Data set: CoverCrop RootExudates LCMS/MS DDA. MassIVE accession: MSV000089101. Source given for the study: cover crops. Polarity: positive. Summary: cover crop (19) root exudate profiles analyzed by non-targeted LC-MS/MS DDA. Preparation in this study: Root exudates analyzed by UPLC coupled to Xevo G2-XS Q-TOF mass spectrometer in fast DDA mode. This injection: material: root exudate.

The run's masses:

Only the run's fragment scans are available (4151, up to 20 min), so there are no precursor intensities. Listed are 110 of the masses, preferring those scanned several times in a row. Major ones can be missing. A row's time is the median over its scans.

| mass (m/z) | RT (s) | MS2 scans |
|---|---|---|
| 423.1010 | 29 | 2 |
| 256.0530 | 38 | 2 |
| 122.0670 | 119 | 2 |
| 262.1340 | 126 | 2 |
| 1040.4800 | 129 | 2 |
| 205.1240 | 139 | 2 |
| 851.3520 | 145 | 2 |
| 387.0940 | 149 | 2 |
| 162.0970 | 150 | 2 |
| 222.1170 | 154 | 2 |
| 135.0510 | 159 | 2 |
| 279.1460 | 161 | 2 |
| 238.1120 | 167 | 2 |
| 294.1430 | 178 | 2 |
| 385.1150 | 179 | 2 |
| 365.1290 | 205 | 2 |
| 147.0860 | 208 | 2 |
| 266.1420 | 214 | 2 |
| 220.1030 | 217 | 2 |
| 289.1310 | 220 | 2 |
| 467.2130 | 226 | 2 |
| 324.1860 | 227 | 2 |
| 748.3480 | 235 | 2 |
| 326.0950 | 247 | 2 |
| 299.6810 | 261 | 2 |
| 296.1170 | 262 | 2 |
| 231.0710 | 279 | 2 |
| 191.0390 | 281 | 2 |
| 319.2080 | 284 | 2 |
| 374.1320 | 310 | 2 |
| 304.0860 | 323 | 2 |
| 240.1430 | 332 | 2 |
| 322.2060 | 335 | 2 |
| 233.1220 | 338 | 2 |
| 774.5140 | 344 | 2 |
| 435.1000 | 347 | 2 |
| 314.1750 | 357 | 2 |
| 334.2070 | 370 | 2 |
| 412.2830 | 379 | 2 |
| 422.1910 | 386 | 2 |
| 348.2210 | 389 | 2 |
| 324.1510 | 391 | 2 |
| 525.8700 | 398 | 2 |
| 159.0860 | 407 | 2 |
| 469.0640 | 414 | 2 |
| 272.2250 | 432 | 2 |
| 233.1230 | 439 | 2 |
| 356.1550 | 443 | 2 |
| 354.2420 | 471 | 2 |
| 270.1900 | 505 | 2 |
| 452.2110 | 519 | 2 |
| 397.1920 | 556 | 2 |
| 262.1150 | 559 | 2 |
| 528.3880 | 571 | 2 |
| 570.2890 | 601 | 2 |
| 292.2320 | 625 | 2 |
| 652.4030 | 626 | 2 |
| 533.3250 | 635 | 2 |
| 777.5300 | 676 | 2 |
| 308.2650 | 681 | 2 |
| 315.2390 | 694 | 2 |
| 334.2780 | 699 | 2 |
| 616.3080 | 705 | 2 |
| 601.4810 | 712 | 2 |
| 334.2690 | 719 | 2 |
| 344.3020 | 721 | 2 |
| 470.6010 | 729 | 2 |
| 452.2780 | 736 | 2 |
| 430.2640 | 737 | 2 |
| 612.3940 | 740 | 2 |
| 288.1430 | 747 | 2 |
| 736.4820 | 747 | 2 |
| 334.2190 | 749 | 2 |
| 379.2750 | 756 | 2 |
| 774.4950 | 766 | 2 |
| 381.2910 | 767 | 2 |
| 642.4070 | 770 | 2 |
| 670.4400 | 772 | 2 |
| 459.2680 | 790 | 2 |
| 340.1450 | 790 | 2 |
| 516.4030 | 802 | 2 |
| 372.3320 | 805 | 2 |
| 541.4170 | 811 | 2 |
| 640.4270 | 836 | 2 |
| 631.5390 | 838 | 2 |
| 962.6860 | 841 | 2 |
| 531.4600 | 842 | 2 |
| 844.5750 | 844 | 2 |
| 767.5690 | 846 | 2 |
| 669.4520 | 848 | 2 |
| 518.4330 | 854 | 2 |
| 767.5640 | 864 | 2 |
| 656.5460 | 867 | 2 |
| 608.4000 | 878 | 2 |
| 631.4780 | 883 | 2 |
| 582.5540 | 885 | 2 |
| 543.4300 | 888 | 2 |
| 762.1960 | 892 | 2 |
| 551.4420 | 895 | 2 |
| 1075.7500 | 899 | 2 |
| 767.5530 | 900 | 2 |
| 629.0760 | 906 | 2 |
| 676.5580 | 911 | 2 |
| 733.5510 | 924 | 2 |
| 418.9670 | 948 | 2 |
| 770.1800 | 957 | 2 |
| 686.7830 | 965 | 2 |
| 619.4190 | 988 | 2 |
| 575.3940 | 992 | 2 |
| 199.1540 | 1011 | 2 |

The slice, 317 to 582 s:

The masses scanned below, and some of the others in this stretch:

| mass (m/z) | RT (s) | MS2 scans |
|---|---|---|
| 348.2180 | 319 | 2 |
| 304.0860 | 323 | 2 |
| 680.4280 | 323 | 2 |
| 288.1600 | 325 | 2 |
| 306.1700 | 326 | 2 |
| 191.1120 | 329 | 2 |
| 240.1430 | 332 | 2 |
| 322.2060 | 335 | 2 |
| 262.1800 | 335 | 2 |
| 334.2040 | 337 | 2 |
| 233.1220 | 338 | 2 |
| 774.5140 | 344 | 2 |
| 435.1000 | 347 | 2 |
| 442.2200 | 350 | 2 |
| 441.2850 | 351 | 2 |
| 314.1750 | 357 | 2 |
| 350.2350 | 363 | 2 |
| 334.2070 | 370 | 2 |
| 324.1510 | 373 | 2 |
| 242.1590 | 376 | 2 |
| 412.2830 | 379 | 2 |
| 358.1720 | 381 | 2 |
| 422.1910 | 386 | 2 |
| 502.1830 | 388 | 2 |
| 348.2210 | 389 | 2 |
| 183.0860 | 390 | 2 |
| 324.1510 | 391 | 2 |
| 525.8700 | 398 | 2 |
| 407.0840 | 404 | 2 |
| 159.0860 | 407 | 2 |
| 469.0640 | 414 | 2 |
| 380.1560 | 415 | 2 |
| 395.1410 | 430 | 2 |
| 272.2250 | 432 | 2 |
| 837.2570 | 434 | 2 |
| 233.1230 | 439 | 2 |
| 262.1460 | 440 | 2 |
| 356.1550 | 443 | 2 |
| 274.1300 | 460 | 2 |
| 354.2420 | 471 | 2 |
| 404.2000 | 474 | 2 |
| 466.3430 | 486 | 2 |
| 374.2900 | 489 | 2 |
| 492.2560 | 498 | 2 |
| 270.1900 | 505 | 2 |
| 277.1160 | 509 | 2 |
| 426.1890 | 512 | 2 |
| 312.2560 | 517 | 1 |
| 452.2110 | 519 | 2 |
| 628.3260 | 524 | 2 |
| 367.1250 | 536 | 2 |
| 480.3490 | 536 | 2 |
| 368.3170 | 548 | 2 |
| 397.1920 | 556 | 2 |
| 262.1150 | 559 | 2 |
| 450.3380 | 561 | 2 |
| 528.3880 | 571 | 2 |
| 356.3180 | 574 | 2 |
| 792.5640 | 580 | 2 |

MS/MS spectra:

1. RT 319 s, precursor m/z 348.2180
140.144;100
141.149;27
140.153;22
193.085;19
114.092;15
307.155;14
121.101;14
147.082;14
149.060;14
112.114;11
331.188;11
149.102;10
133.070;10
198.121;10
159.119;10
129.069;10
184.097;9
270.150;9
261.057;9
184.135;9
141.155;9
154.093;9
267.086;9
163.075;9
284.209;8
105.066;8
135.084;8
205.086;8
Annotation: Tentative composition C20H30NO4+. Estimated probability 0.58.
Peak assignments: 114.092 C6H12NO+; 121.101 C9H13+; 129.069 C10H9+; 140.144 C9H18N+; 149.060 C9H9O2+; 163.075 C10H11O2+; 184.097 C9H14NO3+; 193.085 C11H13O3+; 205.086 C12H13O3+; 270.150 C17H20NO2+; 331.188 C20H27O4+

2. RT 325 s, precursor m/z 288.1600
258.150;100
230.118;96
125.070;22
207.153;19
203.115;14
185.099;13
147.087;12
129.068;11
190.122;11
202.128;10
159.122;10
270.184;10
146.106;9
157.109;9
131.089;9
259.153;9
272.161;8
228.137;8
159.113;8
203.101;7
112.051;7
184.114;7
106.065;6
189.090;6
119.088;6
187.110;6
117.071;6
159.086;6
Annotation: Tentative composition C17H22NO3+. Estimated probability 0.69.
Structure candidates for C17H21NO3 [M+H]+, most likely first: 0.10 galanthamine, COc1ccc2c3c1OC1CC(O)C=CC31CCN(C)C2; 0.90 something else
Peak assignments: 106.065 C7H8N+; 117.071 C9H9+; 184.114 C13H14N+; 189.090 C12H13O2+; 190.122 C12H16NO+; 228.137 C15H18NO+; 230.118 C14H16NO2+; 258.150 C16H20NO2+

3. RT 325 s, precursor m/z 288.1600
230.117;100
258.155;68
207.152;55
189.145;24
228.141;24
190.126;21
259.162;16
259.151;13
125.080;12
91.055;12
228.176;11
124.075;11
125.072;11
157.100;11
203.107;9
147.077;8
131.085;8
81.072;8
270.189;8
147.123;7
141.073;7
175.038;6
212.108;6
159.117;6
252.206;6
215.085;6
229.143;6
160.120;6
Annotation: Tentative composition C17H22NO3+. Another ion of the same compound would help confirm this.

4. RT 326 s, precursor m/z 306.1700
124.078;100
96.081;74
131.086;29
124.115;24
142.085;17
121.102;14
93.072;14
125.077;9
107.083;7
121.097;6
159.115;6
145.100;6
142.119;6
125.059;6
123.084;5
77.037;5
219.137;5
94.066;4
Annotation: Tentative composition C17H24NO4+. This scan alone may not settle the call. Some main peaks are unassigned, so the spectrum may be mixed.

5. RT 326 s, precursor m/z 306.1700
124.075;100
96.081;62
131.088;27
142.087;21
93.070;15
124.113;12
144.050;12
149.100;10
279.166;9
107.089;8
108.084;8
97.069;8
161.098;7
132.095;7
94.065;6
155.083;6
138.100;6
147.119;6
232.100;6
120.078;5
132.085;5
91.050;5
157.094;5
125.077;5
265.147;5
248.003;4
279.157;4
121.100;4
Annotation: Ion C17H24NO4+, likely [M+H]+ of C17H23NO4; structure open. Estimated probability 0.73.
Structure candidates for C17H23NO4 [M+H]+, most likely first: 0.07 Atropine oxide, C[N+]1([O-])C2CCC1CC(OC(=O)C(CO)c1ccccc1)C2; 0.05 COCC1(C(=O)O)CCCN(C(=O)CCc2ccccc2)C1; 0.88 something else
Peak assignments: 93.070 C7H9+; 94.065 C6H8N+; 96.081 C6H10N+; 121.100 C9H13+; 124.075 C7H10NO+; 124.113 C8H14N+; 142.087 C7H12NO2+; 279.157 C16H23O4+

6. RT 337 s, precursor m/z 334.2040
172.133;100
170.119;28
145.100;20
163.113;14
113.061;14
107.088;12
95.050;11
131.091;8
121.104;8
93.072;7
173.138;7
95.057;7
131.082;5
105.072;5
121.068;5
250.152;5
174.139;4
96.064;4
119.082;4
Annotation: Tentative composition C19H28NO4+. Estimated probability 0.54.
Peak assignments: 95.050 C6H7O+; 113.061 C6H9O2+; 145.100 C11H13+; 163.113 C11H15O+; 170.119 C9H16NO2+; 172.133 C9H18NO2+

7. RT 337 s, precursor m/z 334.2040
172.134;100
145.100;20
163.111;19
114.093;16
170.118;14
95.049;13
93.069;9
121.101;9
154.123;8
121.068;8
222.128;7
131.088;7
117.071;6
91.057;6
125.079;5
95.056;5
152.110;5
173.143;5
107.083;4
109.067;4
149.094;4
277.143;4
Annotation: Tentative composition C19H28NO4+. Estimated probability 0.58.
Peak assignments: 93.069 C7H9+; 95.049 C6H7O+; 114.093 C6H12NO+; 117.071 C9H9+; 121.101 C9H13+; 145.100 C11H13+; 154.123 C9H16NO+; 163.111 C11H15O+; 170.118 C9H16NO2+; 172.134 C9H18NO2+; 222.128 C16H16N+; 277.143 C16H21O4+

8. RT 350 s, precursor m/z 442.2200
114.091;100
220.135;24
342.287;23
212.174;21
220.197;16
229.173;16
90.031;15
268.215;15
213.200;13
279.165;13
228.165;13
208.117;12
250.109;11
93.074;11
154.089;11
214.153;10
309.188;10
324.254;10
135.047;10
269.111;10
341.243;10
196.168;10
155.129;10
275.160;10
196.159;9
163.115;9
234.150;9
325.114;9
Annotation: [M+H]+ of C26H27N5O2; best candidate, uncertain: c1ccc(-c2nn3c(c2-c2ccnc4cc(OCCN5CCOCC5)ccc24)CCC3)nc1.

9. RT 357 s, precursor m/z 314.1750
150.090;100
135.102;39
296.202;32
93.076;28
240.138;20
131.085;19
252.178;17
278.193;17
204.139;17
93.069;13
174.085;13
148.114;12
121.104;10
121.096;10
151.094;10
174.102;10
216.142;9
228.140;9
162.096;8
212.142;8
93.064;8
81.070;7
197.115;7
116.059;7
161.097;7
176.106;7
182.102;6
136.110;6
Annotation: Tentative composition C19H24NO3+. Estimated probability 0.69.
Peak assignments: 81.070 C6H9+; 93.069 C7H9+; 131.085 C10H11+; 135.102 C6H15O3+; 150.090 C9H12NO+; 161.097 C11H13O+; 176.106 C11H14NO+; 204.139 C13H18NO+; 212.142 C15H18N+; 228.140 C15H18NO+; 240.138 C16H18NO+

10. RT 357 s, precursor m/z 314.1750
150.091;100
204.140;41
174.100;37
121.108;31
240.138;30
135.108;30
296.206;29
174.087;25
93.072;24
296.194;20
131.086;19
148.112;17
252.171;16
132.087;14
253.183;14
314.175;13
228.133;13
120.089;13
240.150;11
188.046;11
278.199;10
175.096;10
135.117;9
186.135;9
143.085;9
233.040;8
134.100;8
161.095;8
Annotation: Tentative composition C19H24NO3+.

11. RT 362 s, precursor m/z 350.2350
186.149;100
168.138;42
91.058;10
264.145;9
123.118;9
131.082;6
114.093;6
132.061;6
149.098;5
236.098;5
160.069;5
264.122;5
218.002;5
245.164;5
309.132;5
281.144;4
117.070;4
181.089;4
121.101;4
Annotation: Tentative composition C20H32NO4+. Estimated probability 0.69.
Structure candidates for C20H31NO4 [M+H]+, most likely first: 0.34 Vernakalant, COc1ccc(CCOC2CCCCC2N2CCC(O)C2)cc1OC; 0.66 something else
Peak assignments: 114.093 C6H12NO+; 117.070 C9H9+; 121.101 C9H13+; 123.118 C9H15+; 168.138 C10H18NO+; 186.149 C10H20NO2+; 264.122 C14H18NO4+

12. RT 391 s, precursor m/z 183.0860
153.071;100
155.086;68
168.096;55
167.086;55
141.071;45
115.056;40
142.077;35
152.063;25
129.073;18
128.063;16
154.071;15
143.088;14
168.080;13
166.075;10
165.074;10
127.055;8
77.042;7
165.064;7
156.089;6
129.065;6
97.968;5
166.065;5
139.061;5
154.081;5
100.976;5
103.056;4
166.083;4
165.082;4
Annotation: Tentative composition C6H15O6+. Some main peaks are unassigned, so the spectrum may be mixed.

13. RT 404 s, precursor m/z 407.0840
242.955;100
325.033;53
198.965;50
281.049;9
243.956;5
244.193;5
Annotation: Likely inorganic or metal-containing ion. Estimated probability 0.80.

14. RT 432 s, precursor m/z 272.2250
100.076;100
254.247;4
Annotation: Ion C15H30NO3+, likely [M+H]+ of C15H29NO3; structure open. Estimated probability 0.87.
Peak assignments: 100.076 C5H10NO+

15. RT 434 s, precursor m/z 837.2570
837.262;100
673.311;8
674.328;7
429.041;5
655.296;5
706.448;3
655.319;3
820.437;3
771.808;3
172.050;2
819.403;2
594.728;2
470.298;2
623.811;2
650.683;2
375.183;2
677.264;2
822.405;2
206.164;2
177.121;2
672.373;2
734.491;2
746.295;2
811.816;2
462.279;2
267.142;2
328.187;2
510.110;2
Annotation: Tentative composition C40H46NaO18+. Another ion of the same compound would help confirm this.

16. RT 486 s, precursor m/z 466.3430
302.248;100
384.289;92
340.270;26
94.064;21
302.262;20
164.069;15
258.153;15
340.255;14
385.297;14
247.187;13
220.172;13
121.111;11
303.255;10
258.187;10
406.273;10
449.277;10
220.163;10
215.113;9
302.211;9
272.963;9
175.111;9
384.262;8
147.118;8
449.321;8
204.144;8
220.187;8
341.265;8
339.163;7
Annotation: Tentative composition C29H44N3O2+. Estimated probability 0.75.
Peak assignments: 94.064 C6H8N+; 147.118 C11H15+; 175.111 C12H15O+; 258.187 C17H24NO+; 302.211 C19H28NO2+; 302.248 C20H32NO+; 302.262 C19H32N3+; 384.262 C23H34N3O2+; 384.289 C25H38NO2+; 406.273 C27H36NO2+

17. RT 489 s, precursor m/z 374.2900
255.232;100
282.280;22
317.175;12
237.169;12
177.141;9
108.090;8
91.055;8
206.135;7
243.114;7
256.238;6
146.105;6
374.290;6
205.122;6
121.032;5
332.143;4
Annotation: Tentative composition C20H40NO5+. Estimated probability 0.69.
Structure candidates for C20H36O5 [M+NH4]+, most likely first: 0.18 PGF1alpha (LMFA03010137), CCCCCC(O)C=CC1C(O)CC(O)C1CCCCCCC(=O)O; 0.82 something else
Peak assignments: 91.055 C7H7+; 205.122 C13H17O2+; 237.169 C11H25O5+; 255.232 C16H31O2+; 282.280 C18H36NO+; 374.290 C20H40NO5+ precursor

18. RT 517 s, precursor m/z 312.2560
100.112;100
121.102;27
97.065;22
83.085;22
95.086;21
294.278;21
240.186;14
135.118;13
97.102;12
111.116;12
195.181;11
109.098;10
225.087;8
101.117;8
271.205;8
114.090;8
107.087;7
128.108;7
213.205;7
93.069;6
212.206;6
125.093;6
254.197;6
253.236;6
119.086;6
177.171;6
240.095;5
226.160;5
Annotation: Ion C18H34NO3+, likely [M+H]+ of C18H33NO3; structure open. Estimated probability 0.81.
Peak assignments: 83.085 C6H11+; 93.069 C7H9+; 95.086 C7H11+; 97.065 C6H9O+; 97.102 C7H13+; 100.112 C6H14N+; 107.087 C8H11+; 111.116 C8H15+; 114.090 C6H12NO+; 119.086 C9H11+; 121.102 C9H13+; 128.108 C7H14NO+; 135.118 C10H15+

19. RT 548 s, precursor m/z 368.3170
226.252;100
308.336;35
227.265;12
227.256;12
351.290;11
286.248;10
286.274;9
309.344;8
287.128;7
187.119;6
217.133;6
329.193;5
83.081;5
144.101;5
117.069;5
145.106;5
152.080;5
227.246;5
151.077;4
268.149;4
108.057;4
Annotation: Tentative composition C22H42NO3+. Estimated probability 0.60.
Peak assignments: 117.069 C9H9+; 144.101 C7H14NO2+; 151.077 C9H11O2+; 226.252 C15H32N+; 286.274 C17H36NO2+; 351.290 C22H39O3+

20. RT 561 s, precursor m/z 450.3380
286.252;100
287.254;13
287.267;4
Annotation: Tentative composition C30H44NO2+. Estimated probability 0.51.
Peak assignments: 286.252 C20H32N+

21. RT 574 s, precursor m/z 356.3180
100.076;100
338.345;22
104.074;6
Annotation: Tentative composition C21H42NO3+. Estimated probability 0.77.
Peak assignments: 100.076 C5H10NO+

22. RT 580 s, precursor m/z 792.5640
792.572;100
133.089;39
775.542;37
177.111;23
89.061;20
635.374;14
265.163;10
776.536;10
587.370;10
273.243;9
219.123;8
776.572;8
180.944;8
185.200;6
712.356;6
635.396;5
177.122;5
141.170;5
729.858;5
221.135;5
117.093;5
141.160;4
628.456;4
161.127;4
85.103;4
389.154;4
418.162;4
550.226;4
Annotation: Tentative composition C38H82NO15+. Estimated probability 0.85.
Peak assignments: 89.061 C4H9O2+; 177.111 C8H17O4+; 219.123 C10H19O5+; 265.163 C12H25O6+; 273.243 C16H33O3+; 775.542 C38H79O15+; 776.536 C37H78NO15+; 792.572 C38H82NO15+ precursor

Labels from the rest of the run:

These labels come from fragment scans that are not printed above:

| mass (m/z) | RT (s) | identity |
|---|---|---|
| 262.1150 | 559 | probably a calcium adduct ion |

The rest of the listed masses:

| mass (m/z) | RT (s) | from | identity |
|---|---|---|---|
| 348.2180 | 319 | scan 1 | tentatively C20H30NO4+ |
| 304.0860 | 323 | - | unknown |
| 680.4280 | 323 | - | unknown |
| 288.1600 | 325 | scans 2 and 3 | tentatively C17H22NO3+ |
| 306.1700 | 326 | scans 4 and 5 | probably C17H23NO4 [M+H]+ |
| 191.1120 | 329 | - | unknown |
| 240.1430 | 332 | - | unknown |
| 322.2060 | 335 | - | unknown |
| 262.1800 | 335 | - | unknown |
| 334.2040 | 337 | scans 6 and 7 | tentatively C19H28NO4+ |
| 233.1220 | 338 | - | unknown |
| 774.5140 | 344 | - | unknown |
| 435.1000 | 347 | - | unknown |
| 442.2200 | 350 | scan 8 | tentatively c1ccc(-c2nn3c(c2-c2ccnc4cc(OCCN5CCOCC5)ccc24)CCC3)nc1, C26H27N5O2 [M+H]+ |
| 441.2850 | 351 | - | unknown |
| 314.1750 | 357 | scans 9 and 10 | tentatively C19H24NO3+ |
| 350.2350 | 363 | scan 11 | tentatively C20H32NO4+ |
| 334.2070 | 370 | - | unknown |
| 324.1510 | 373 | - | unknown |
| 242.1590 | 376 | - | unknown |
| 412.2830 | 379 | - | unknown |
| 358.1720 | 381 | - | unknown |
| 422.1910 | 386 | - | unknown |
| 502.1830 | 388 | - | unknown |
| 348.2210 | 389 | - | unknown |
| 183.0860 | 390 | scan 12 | tentatively C6H15O6+ (the spectrum may be mixed) |
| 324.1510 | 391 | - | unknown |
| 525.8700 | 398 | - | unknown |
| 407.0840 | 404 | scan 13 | probably an inorganic or metal-containing ion |
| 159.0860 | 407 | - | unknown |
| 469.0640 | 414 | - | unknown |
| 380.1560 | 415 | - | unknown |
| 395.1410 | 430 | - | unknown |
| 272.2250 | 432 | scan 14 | probably C15H29NO3 [M+H]+ |
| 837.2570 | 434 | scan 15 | tentatively C40H46NaO18+ |
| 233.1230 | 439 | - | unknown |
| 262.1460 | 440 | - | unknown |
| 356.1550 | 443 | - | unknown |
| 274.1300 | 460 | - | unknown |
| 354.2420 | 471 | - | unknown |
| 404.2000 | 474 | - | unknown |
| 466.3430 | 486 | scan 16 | tentatively C29H44N3O2+ |
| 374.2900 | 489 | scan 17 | tentatively C20H40NO5+ |
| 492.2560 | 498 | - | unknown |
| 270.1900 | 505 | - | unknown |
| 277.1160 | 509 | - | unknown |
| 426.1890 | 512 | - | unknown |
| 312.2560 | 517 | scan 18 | probably C18H33NO3 [M+H]+ |
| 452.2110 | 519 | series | probably an ethoxylated polymer, one of a series with steps of C2H4O |
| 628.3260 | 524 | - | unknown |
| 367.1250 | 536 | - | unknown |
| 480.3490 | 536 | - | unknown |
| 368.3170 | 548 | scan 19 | tentatively C22H42NO3+ |
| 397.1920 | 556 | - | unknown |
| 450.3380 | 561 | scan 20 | tentatively C30H44NO2+ |
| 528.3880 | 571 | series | probably an ethoxylated polymer, one of a series with steps of C2H4O |
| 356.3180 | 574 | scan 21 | tentatively C21H42NO3+ |
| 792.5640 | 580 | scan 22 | tentatively C38H82NO15+, in a PEG-type series, so probably a contaminant |